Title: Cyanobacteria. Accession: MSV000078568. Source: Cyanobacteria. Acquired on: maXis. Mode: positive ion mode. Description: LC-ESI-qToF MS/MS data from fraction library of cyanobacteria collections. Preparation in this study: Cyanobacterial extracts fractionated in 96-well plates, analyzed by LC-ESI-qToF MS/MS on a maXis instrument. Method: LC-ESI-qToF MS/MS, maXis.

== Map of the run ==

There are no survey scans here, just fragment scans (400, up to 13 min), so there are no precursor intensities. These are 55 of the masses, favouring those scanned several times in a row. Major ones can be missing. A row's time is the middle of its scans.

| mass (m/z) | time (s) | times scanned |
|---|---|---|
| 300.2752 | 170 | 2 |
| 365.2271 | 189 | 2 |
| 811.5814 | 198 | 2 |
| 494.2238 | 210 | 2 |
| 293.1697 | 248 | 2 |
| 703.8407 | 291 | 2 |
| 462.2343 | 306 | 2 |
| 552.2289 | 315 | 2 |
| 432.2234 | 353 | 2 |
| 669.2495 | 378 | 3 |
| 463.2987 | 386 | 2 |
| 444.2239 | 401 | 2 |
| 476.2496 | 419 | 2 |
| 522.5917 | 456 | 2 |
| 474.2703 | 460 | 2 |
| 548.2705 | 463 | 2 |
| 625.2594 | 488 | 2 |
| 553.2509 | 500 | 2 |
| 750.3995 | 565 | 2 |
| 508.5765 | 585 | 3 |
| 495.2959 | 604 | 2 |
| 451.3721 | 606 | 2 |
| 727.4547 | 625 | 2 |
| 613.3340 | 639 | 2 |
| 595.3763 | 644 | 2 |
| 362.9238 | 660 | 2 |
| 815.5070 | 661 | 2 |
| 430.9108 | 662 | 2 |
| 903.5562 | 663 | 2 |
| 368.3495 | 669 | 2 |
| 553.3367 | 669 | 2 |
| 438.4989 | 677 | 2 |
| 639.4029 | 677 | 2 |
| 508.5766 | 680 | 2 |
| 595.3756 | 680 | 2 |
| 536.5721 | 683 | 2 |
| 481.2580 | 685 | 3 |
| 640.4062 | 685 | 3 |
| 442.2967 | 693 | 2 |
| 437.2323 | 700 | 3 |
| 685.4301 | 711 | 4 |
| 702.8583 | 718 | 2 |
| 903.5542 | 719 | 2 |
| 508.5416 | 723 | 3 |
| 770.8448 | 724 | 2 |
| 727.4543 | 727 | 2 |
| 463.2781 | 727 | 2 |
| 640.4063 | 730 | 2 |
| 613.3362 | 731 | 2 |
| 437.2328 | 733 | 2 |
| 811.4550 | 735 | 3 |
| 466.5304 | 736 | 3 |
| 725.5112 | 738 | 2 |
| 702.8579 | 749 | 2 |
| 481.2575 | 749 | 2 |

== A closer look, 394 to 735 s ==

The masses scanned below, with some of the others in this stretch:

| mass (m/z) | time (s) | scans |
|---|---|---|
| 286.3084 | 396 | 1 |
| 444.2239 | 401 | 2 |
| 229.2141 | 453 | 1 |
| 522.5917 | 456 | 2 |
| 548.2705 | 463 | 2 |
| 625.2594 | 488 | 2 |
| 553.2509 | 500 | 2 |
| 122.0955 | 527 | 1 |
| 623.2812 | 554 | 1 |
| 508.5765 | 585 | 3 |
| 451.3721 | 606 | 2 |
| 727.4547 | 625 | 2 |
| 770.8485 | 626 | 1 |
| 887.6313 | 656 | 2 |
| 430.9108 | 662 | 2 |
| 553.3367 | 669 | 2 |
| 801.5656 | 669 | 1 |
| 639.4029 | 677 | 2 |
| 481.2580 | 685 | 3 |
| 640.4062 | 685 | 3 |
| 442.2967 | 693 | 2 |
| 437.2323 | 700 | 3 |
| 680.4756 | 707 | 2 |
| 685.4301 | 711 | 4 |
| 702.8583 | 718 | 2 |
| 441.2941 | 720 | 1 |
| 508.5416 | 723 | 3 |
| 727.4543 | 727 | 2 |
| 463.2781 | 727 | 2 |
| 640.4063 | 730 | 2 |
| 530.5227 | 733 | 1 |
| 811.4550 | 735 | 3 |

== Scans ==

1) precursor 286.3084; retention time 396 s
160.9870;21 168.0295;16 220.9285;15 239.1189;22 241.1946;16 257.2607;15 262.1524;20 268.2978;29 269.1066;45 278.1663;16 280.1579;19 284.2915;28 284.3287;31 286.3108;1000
Best ion formula, uncertain: C18H40NO+. This scan alone may not settle the call.

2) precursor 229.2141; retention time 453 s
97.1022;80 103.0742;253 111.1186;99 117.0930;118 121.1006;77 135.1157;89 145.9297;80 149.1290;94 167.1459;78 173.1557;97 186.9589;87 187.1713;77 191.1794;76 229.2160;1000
Best ion formula, uncertain: C14H29O2+.

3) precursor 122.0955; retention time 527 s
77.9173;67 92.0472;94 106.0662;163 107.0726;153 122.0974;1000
Ion C8H12N+, likely [M+H]+ of C8H11N; structure open. Estimated probability 0.90.
Assigned peaks: m/z 122.0974 C8H12N+ (precursor); m/z 106.0662 C7H8N+

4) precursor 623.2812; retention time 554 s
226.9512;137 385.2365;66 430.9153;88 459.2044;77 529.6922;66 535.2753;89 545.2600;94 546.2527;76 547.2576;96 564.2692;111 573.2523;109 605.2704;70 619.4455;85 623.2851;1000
Best ion formula, uncertain: C36H39N4O6+. This scan alone may not settle the call.

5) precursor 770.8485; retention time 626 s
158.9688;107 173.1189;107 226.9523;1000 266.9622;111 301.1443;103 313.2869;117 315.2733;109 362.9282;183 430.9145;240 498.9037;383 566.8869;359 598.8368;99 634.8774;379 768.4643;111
Likely salt cluster ion. This scan alone may not settle the call. Estimated probability 0.83.

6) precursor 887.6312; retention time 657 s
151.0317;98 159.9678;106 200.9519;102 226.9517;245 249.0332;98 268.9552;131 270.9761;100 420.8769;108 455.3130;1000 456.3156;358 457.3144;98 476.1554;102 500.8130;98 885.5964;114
Best ion formula, uncertain: C54H88NaO8+. This scan alone may not settle the call. Estimated probability 0.71.

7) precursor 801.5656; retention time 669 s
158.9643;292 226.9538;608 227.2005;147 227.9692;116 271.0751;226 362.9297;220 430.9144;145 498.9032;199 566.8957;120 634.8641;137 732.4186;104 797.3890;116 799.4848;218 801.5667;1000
Best ion formula, uncertain: C42H82NaO12+. Another ion of the same compound would help confirm this. Much of the strong signal is not assigned to this ion.

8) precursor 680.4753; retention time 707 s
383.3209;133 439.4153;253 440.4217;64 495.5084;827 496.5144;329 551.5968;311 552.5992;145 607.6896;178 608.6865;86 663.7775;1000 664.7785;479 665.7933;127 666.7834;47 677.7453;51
Best ion formula, uncertain: C42H67NO4P+. This scan alone may not settle the call. Much of the strong signal is not assigned to this ion.

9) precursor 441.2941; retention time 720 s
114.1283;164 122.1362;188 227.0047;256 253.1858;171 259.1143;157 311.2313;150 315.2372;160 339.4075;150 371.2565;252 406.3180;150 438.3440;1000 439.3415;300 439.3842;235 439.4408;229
Best ion formula, uncertain: C26H42NaO4+. This scan alone may not settle the call.

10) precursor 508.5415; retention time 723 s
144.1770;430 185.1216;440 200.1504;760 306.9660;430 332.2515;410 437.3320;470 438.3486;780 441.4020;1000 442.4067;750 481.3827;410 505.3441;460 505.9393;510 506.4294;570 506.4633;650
Best ion formula, uncertain: C34H70NO+. This scan alone may not settle the call.

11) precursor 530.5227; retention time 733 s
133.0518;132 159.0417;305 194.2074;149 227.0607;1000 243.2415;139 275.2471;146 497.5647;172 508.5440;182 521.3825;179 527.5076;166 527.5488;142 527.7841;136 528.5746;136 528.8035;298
Best ion formula, uncertain: C34H69NNaO+. Another ion of the same compound would help confirm this.

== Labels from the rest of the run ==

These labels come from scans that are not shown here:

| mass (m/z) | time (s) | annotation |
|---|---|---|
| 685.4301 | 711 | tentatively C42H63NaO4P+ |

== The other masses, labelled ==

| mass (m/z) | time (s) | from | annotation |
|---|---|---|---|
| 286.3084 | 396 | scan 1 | tentatively C18H40NO+ |
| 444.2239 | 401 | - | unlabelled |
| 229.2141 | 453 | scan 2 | tentatively C14H29O2+ |
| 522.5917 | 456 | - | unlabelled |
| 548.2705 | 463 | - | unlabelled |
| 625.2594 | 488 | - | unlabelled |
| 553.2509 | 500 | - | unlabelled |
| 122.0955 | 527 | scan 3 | probably C8H11N [M+H]+ |
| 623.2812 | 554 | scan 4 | tentatively C36H39N4O6+ |
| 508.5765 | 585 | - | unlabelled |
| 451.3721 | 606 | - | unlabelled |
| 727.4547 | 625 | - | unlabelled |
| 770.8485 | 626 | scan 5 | probably a salt cluster ion |
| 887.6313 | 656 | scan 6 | tentatively C54H88NaO8+ |
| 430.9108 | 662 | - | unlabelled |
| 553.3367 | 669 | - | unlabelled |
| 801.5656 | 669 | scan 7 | tentatively C42H82NaO12+ (the spectrum may be mixed) |
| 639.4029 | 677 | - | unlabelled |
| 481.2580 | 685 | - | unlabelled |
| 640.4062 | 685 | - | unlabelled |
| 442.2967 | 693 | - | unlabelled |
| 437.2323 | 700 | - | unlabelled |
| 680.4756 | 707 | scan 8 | tentatively C42H67NO4P+ (the spectrum may be mixed) |
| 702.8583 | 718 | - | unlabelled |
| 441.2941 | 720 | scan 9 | tentatively C26H42NaO4+ |
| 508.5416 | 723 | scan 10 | tentatively C34H70NO+ |
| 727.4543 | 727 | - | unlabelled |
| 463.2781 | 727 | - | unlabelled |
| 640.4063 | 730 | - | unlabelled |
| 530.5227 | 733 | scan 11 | tentatively C34H69NNaO+ |
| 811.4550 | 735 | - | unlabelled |